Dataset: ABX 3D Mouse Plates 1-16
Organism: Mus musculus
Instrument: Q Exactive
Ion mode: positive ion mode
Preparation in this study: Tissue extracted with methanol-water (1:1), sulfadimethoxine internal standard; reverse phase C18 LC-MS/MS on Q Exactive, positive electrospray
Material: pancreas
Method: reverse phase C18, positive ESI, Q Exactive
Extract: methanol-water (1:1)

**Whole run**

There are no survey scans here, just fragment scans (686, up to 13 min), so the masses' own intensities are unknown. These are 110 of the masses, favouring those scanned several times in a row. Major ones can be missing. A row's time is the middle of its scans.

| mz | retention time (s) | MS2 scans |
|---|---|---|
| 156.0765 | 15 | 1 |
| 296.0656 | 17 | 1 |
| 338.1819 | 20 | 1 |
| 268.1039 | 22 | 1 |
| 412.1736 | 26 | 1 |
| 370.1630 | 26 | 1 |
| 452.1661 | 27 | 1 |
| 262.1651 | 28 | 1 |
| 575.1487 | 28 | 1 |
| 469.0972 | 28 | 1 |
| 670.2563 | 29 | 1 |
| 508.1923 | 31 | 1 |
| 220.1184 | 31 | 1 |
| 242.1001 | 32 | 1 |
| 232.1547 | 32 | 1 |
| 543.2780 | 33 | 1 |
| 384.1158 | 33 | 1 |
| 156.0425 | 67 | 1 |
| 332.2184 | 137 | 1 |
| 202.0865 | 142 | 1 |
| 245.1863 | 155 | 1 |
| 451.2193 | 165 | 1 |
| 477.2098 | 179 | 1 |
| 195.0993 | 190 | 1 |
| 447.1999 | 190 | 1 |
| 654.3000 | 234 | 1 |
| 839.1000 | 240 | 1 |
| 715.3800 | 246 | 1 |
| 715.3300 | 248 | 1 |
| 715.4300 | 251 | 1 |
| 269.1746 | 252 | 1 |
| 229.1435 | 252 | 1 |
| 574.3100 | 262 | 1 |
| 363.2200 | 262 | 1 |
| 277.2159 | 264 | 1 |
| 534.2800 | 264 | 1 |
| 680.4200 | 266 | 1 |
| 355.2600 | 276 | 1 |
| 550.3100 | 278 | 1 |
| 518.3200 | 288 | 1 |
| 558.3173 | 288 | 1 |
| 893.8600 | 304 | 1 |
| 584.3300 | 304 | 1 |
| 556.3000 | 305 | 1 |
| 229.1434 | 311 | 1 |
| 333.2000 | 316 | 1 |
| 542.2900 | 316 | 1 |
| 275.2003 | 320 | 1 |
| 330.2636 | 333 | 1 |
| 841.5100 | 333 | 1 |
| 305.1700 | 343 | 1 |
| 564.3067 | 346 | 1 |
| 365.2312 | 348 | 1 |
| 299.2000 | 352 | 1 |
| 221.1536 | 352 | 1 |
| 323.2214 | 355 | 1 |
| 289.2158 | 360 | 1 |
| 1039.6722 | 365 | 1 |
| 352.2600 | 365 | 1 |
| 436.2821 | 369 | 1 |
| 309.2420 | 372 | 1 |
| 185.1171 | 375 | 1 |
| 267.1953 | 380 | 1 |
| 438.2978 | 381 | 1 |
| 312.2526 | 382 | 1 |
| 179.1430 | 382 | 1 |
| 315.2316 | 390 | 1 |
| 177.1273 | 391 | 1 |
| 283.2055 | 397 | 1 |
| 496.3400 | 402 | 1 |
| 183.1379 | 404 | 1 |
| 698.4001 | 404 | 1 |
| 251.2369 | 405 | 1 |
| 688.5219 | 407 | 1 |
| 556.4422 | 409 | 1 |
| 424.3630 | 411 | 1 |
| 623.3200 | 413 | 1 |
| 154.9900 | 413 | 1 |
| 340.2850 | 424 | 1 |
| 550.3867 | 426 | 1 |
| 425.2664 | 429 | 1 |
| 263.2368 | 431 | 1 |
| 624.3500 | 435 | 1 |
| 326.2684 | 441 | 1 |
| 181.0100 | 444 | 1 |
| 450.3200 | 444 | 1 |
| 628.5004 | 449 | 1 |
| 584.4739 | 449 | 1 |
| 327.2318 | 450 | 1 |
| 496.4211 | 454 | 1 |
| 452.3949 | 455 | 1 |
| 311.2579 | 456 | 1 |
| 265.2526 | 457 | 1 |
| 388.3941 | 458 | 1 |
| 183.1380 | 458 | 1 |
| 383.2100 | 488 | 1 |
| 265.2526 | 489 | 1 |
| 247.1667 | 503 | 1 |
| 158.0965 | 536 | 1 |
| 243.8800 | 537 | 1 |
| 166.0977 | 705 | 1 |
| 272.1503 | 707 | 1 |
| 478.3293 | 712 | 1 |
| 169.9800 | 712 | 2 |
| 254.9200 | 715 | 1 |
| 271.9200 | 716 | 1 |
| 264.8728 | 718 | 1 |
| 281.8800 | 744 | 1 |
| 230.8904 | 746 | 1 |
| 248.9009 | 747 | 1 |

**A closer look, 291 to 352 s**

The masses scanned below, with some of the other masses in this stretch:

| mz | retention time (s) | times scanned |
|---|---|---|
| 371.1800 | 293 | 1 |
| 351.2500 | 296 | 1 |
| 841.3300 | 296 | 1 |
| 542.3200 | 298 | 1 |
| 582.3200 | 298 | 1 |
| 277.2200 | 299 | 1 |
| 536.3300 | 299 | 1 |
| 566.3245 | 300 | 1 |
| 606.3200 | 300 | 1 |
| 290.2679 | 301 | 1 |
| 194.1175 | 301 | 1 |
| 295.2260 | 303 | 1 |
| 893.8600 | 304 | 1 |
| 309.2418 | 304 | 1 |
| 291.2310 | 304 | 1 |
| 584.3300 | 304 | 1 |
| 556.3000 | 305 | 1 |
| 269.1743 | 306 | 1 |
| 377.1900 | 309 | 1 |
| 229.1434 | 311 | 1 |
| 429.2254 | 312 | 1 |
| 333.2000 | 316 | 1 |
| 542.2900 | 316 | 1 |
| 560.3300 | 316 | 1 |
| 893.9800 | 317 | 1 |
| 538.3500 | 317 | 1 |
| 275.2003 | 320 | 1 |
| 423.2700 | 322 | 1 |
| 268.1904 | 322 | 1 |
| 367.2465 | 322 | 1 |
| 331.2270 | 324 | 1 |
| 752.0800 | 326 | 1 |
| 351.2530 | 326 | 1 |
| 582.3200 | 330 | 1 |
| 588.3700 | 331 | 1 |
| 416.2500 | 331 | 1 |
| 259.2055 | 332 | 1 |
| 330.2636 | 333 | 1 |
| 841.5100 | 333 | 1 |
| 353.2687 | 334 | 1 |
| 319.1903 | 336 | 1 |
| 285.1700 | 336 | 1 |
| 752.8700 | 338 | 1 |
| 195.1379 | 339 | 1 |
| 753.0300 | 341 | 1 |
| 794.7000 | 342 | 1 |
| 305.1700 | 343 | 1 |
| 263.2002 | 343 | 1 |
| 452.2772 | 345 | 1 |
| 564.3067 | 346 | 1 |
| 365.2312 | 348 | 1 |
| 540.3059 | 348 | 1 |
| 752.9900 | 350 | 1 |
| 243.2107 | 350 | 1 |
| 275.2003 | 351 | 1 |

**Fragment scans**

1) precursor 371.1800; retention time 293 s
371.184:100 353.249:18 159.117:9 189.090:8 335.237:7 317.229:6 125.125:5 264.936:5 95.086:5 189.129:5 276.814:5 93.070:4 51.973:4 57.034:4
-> By mass alone: 159.117 C12H15+, 95.086 C7H11+, 93.070 C7H9+, 57.034 C3H5O+.

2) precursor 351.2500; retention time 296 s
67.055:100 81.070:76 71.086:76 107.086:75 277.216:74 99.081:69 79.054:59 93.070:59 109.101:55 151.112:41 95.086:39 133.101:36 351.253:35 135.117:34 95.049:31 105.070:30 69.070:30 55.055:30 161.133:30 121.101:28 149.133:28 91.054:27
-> Best ion formula, uncertain: C21H35O4+. (p = 0.80).
Fragment ions:
- m/z 55.055 C4H7+
- m/z 67.055 C5H7+
- m/z 69.070 C5H9+
- m/z 71.086 C5H11+
- m/z 79.054 C6H7+
- m/z 81.070 C6H9+
- m/z 91.054 C7H7+
- m/z 93.070 C7H9+
- m/z 95.049 C6H7O+
- m/z 95.086 C7H11+
- m/z 99.081 C6H11O+
- m/z 105.070 C8H9+
- m/z 107.086 C8H11+
- m/z 109.101 C8H13+
- m/z 121.101 C9H13+
- m/z 133.101 C10H13+
- m/z 135.117 C10H15+
- m/z 149.133 C11H17+
- m/z 151.112 C10H15O+
- m/z 161.133 C12H17+
- m/z 277.216 C18H29O2+
- m/z 351.253 C21H35O4+ precursor

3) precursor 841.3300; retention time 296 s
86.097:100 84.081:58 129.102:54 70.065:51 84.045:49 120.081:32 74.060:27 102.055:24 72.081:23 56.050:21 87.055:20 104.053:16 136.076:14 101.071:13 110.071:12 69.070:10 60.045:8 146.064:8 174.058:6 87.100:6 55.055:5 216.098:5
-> By mass alone: 129.102 C6H13N2O+, 120.081 C8H10N+, 110.071 C5H8N3+, 102.055 C4H8NO2+, 101.071 C4H9N2O+, 87.055 C3H7N2O+, 86.097 C5H12N+, 84.081 C5H10N+, 84.045 C4H6NO+, 74.060 C3H8NO+, 72.081 C4H10N+, 70.065 C4H8N+, 69.070 C5H9+, 60.045 C2H6NO+, 56.050 C3H6N+, 55.055 C4H7+. Commonly read as 120.081 (phenylalanine immonium), 86.097 (leucine or isoleucine immonium), 84.081 (lysine or pipecolate immonium), though other structures fit.

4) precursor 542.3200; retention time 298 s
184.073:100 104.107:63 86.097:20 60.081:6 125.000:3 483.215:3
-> By mass alone: 104.107 C5H14NO+, 86.097 C5H12N+, 60.081 C3H10N+. Commonly read as 104.107 (choline), though other structures fit. Candidate ion formulas, none certain: C26H50NNaO7P+ 0.50.

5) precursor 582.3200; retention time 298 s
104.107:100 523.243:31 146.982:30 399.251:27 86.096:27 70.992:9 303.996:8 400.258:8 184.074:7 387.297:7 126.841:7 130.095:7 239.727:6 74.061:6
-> Tentatively the lipid PC 20:3 (C28H50NO8P, [M+Na]+). (p = 0.57).
Fragment ions:
- m/z 86.096 C5H12N+
- m/z 104.107 C5H14NO+
- m/z 146.982 C2H5NaO4P+
- m/z 523.243 C25H41NaO8P+

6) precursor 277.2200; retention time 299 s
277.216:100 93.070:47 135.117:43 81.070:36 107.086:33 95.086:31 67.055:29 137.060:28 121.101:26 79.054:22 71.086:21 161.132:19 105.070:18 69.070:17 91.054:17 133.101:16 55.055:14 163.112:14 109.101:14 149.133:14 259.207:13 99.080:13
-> By mass alone: 71.086 C5H11+, 69.070 C5H9+, 67.055 C5H7+, 55.055 C4H7+. Candidate ion formulas, none certain: C15H33O2S+ 0.22.

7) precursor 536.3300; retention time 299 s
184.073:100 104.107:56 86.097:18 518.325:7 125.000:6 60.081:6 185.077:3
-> By mass alone: 104.107 C5H14NO+, 86.097 C5H12N+, 60.081 C3H10N+. Commonly read as 104.107 (choline), though other structures fit.

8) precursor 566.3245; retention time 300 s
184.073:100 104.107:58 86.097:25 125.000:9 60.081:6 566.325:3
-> Tentatively the lipid PC 22:5 (C30H50NO8P, [M+H-H2O]+). (p = 0.50).
Fragment ions:
- m/z 60.081 C3H10N+
- m/z 86.097 C5H12N+
- m/z 104.107 C5H14NO+
- m/z 125.000 C2H6O4P+
- m/z 184.073 C5H15NO4P+
- m/z 566.325 C30H49NO7P+ precursor

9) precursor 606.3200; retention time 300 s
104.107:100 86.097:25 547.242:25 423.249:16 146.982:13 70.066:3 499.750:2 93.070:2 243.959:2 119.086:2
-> Tentatively the lipid LPC 22:6;O (C30H50NO8P, [M+Na]+). (p = 0.59).
Fragment ions:
- m/z 86.097 C5H12N+
- m/z 104.107 C5H14NO+
- m/z 146.982 C2H5NaO4P+
- m/z 547.242 C27H41NaO8P+

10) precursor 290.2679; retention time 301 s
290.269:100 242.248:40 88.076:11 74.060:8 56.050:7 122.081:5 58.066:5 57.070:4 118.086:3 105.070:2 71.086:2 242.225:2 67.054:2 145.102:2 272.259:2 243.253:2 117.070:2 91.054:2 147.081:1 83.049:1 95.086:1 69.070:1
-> Ion C16H36NO3+, likely [M+H]+ of C16H35NO3; structure open. (p = 0.88).
Fragment ions:
- m/z 56.050 C3H6N+
- m/z 57.070 C4H9+
- m/z 58.066 C3H8N+
- m/z 67.054 C5H7+
- m/z 71.086 C5H11+
- m/z 74.060 C3H8NO+
- m/z 88.076 C4H10NO+
- m/z 105.070 C8H9+
- m/z 118.086 C5H12NO2+
- m/z 122.081 C4H12NO3+
- m/z 242.248 C15H32NO+
- m/z 290.269 C16H36NO3+ precursor
Structure candidates for C16H35NO3 [M+H]+, most likely first:
- N,N-bis(2-hydroxyethyl)dodecan-1-amine oxide, CCCCCCCCCCCC[N+]([O-])(CCO)CCO: 0.49
- something else: 0.51

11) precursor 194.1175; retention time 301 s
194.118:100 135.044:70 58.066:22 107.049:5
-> [M]+ of C11H16NO2; best candidate, uncertain: (4-carboxyphenyl)methyl-trimethylazanium, C[N+](C)(C)Cc1ccc(C(=O)O)cc1. (p = 0.58).
Fragment ions:
- m/z 58.066 C3H8N+
- m/z 107.049 C7H7O+
- m/z 135.044 C8H7O2+
- m/z 194.118 C11H16NO2+ precursor
Structure candidates for C11H16NO2 [M]+, most likely first:
- (4-carboxyphenyl)methyl-trimethylazanium, C[N+](C)(C)Cc1ccc(C(=O)O)cc1: 0.58
- (3-carboxyphenyl)methyl-trimethylazanium, C[N+](C)(C)Cc1cccc(C(=O)O)c1: 0.06
- something else: 0.36

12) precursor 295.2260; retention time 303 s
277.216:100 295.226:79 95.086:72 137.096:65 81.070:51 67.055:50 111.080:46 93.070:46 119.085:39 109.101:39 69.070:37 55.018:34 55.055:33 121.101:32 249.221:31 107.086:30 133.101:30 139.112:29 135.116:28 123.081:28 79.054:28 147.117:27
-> Ion formula C18H31O3+; adduct and structure open. (p = 1.00).
Fragment ions:
- m/z 55.018 C3H3O+
- m/z 55.055 C4H7+
- m/z 67.055 C5H7+
- m/z 69.070 C5H9+
- m/z 79.054 C6H7+
- m/z 81.070 C6H9+
- m/z 93.070 C7H9+
- m/z 95.086 C7H11+
- m/z 107.086 C8H11+
- m/z 109.101 C8H13+
- m/z 111.080 C7H11O+
- m/z 119.085 C9H11+
- m/z 121.101 C9H13+
- m/z 123.081 C8H11O+
- m/z 133.101 C10H13+
- m/z 135.116 C10H15+
- m/z 137.096 C9H13O+
- m/z 139.112 C9H15O+
- m/z 147.117 C11H15+
- m/z 249.221 C17H29O+
- m/z 277.216 C18H29O2+
- m/z 295.226 C18H31O3+ precursor

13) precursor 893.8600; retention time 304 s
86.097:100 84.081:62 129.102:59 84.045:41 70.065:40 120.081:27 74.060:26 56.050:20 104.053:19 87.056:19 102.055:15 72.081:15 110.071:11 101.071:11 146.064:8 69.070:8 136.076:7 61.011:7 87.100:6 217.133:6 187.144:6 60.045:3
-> By mass alone: 136.076 C8H10NO+, 129.102 C6H13N2O+, 120.081 C8H10N+, 110.071 C5H8N3+, 102.055 C4H8NO2+, 101.071 C4H9N2O+, 87.056 C3H7N2O+, 86.097 C5H12N+, 84.081 C5H10N+, 84.045 C4H6NO+, 74.060 C3H8NO+, 72.081 C4H10N+, 70.065 C4H8N+, 69.070 C5H9+, 56.050 C3H6N+. Commonly read as 120.081 (phenylalanine immonium), 86.097 (leucine or isoleucine immonium), 84.081 (lysine or pipecolate immonium), though other structures fit.

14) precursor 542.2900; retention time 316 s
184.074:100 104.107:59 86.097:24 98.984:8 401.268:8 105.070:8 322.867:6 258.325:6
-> Candidate ion formulas, none certain: C34H40NO5+ 0.59. If C34H40NO5+: peaks explained: 105.070 C8H9+, 104.107 C5H14NO+, 86.097 C5H12N+.

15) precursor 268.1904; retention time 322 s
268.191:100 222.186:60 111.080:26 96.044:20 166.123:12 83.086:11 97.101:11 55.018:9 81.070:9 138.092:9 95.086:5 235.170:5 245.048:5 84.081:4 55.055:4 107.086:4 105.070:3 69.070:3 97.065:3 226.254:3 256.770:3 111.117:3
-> Ion C15H26NO3+, likely [M+H]+ of C15H25NO3; structure open. (p = 0.83).
Fragment ions:
- m/z 55.018 C3H3O+
- m/z 55.055 C4H7+
- m/z 69.070 C5H9+
- m/z 81.070 C6H9+
- m/z 83.086 C6H11+
- m/z 84.081 C5H10N+
- m/z 95.086 C7H11+
- m/z 96.044 C5H6NO+
- m/z 97.065 C6H9O+
- m/z 97.101 C7H13+
- m/z 105.070 C8H9+
- m/z 107.086 C8H11+
- m/z 111.080 C7H11O+
- m/z 111.117 C8H15+
- m/z 138.092 C8H12NO+
- m/z 166.123 C10H16NO+
- m/z 222.186 C14H24NO+
- m/z 268.191 C15H26NO3+ precursor

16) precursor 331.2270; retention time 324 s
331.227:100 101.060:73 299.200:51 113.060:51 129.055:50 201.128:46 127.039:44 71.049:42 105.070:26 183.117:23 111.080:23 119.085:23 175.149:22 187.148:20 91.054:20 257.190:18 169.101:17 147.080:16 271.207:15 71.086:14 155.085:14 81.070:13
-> Ion formula C21H31O3+; adduct and structure open. (p = 1.00).
Fragment ions:
- m/z 71.049 C4H7O+
- m/z 71.086 C5H11+
- m/z 81.070 C6H9+
- m/z 91.054 C7H7+
- m/z 101.060 C5H9O2+
- m/z 105.070 C8H9+
- m/z 111.080 C7H11O+
- m/z 113.060 C6H9O2+
- m/z 119.085 C9H11+
- m/z 127.039 C6H7O3+
- m/z 129.055 C6H9O3+
- m/z 147.080 C10H11O+
- m/z 155.085 C12H11+
- m/z 169.101 C13H13+
- m/z 175.149 C13H19+
- m/z 183.117 C14H15+
- m/z 187.148 C14H19+
- m/z 201.128 C14H17O+
- m/z 257.190 C18H25O+
- m/z 271.207 C19H27O+
- m/z 299.200 C20H27O2+
- m/z 331.227 C21H31O3+ precursor

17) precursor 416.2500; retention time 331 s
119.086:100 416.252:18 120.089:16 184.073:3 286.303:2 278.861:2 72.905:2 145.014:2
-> By mass alone: 119.086 C9H11+.

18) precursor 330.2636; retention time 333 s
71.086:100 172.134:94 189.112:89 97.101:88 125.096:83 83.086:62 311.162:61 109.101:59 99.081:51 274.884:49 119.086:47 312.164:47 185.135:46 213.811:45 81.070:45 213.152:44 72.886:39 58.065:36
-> Ion formula C18H36NO4+; adduct and structure open. (p = 0.99).
Fragment ions:
- m/z 71.086 C5H11+
- m/z 81.070 C6H9+
- m/z 83.086 C6H11+
- m/z 97.101 C7H13+
- m/z 99.081 C6H11O+
- m/z 109.101 C8H13+
- m/z 119.086 C9H11+
- m/z 125.096 C8H13O+
- m/z 172.134 C9H18NO2+
- m/z 189.112 C9H17O4+

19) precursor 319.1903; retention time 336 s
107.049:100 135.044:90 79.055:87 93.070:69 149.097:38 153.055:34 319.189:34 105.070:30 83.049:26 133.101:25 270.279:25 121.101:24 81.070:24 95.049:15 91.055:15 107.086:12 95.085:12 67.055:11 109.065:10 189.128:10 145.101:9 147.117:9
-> Ion formula C19H27O4+; adduct and structure open. (p = 0.92).
Fragment ions:
- m/z 67.055 C5H7+
- m/z 79.055 C6H7+
- m/z 81.070 C6H9+
- m/z 83.049 C5H7O+
- m/z 91.055 C7H7+
- m/z 93.070 C7H9+
- m/z 95.049 C6H7O+
- m/z 95.085 C7H11+
- m/z 105.070 C8H9+
- m/z 107.049 C7H7O+
- m/z 107.086 C8H11+
- m/z 109.065 C7H9O+
- m/z 121.101 C9H13+
- m/z 133.101 C10H13+
- m/z 135.044 C8H7O2+
- m/z 145.101 C11H13+
- m/z 147.117 C11H15+
- m/z 149.097 C10H13O+
- m/z 153.055 C8H9O3+
- m/z 189.128 C13H17O+
- m/z 319.189 C19H27O4+ precursor

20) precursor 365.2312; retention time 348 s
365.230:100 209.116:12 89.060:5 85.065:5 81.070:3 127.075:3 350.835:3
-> By mass alone: 89.060 C4H9O2+, 85.065 C5H9O+, 81.070 C6H9+. Commonly read as 89.060 (polyethylene glycol unit), though other structures fit.

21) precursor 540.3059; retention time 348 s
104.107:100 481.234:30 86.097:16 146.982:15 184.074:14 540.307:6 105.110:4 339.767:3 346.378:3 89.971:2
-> Ion C26H48NNaO7P+, likely [M+Na]+ of C26H48NO7P; structure open. (p = 0.97).
Fragment ions:
- m/z 86.097 C5H12N+
- m/z 104.107 C5H14NO+
- m/z 146.982 C2H5NaO4P+
- m/z 481.234 C23H39NaO7P+
- m/z 540.307 C26H48NNaO7P+ precursor

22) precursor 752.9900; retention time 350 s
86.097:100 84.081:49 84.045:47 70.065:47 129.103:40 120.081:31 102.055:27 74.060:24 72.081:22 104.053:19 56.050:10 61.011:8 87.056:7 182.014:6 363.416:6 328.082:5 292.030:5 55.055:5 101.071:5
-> By mass alone: 129.103 C6H13N2O+, 120.081 C8H10N+, 102.055 C4H8NO2+, 87.056 C3H7N2O+, 86.097 C5H12N+, 84.081 C5H10N+, 84.045 C4H6NO+, 74.060 C3H8NO+, 72.081 C4H10N+, 70.065 C4H8N+, 56.050 C3H6N+. Commonly read as 120.081 (phenylalanine immonium), 86.097 (leucine or isoleucine immonium), 84.081 (lysine or pipecolate immonium), though other structures fit.

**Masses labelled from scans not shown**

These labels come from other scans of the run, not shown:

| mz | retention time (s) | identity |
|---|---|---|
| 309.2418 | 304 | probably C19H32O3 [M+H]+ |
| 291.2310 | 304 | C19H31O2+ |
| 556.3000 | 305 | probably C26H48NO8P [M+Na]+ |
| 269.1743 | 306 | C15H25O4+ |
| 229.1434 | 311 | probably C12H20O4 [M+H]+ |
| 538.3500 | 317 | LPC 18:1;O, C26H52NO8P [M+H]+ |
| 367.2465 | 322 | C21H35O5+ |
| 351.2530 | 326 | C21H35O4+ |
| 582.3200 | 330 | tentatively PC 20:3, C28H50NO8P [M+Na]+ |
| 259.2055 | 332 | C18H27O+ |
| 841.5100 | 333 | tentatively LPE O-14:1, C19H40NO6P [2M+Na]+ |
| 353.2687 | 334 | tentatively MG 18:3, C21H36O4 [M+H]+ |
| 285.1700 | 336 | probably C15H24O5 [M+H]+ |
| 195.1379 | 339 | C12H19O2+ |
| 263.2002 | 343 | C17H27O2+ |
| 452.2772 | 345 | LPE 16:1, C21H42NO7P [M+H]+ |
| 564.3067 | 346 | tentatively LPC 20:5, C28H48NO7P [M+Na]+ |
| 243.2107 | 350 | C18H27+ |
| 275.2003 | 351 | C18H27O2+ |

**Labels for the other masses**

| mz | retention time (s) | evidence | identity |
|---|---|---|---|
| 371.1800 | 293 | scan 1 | unlabelled |
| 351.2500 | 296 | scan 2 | tentatively C21H35O4+ |
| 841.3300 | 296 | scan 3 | unlabelled |
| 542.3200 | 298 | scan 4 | unlabelled |
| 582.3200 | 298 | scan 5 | tentatively PC 20:3, C28H50NO8P [M+Na]+ |
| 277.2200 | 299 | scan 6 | unlabelled |
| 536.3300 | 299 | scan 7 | unlabelled |
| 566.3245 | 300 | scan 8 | tentatively PC 22:5, C30H50NO8P [M+H-H2O]+ |
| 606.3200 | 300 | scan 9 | tentatively LPC 22:6;O, C30H50NO8P [M+Na]+ |
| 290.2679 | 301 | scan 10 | probably C16H35NO3 [M+H]+ |
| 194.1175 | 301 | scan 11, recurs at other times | tentatively (4-carboxyphenyl)methyl-trimethylazanium, C11H16NO2 [M]+, usually a lab contaminant (perhaps background, or a peak's tail) |
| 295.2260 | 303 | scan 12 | C18H31O3+ |
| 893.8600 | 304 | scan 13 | unlabelled |
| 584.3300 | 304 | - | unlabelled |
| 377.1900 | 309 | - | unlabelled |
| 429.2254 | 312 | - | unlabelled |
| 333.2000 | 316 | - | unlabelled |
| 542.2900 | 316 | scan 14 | unlabelled |
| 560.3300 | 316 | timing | probably [M+Na]+ of the molecule that gives 538.3500 (LPC 18:1;O) |
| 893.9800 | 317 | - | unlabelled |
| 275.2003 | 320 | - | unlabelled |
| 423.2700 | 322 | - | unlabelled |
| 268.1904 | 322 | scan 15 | probably C15H25NO3 [M+H]+ |
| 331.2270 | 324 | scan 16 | C21H31O3+ |
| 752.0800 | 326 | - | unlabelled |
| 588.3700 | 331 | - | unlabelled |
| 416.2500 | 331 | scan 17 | unlabelled |
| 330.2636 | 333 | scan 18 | C18H36NO4+ |
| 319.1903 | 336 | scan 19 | C19H27O4+ |
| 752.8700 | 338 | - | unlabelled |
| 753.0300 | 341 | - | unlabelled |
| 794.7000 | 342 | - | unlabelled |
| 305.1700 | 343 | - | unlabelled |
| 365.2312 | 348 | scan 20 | unlabelled |
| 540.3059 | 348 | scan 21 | probably C26H48NO7P [M+Na]+ |
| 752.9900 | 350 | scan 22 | unlabelled |

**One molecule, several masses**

- At 317 s, 2 masses probably come from one molecule, LPC 18:1;O (C26H52NO8P): 538.3500 [M+H]+ and 560.3300 [M+Na]+.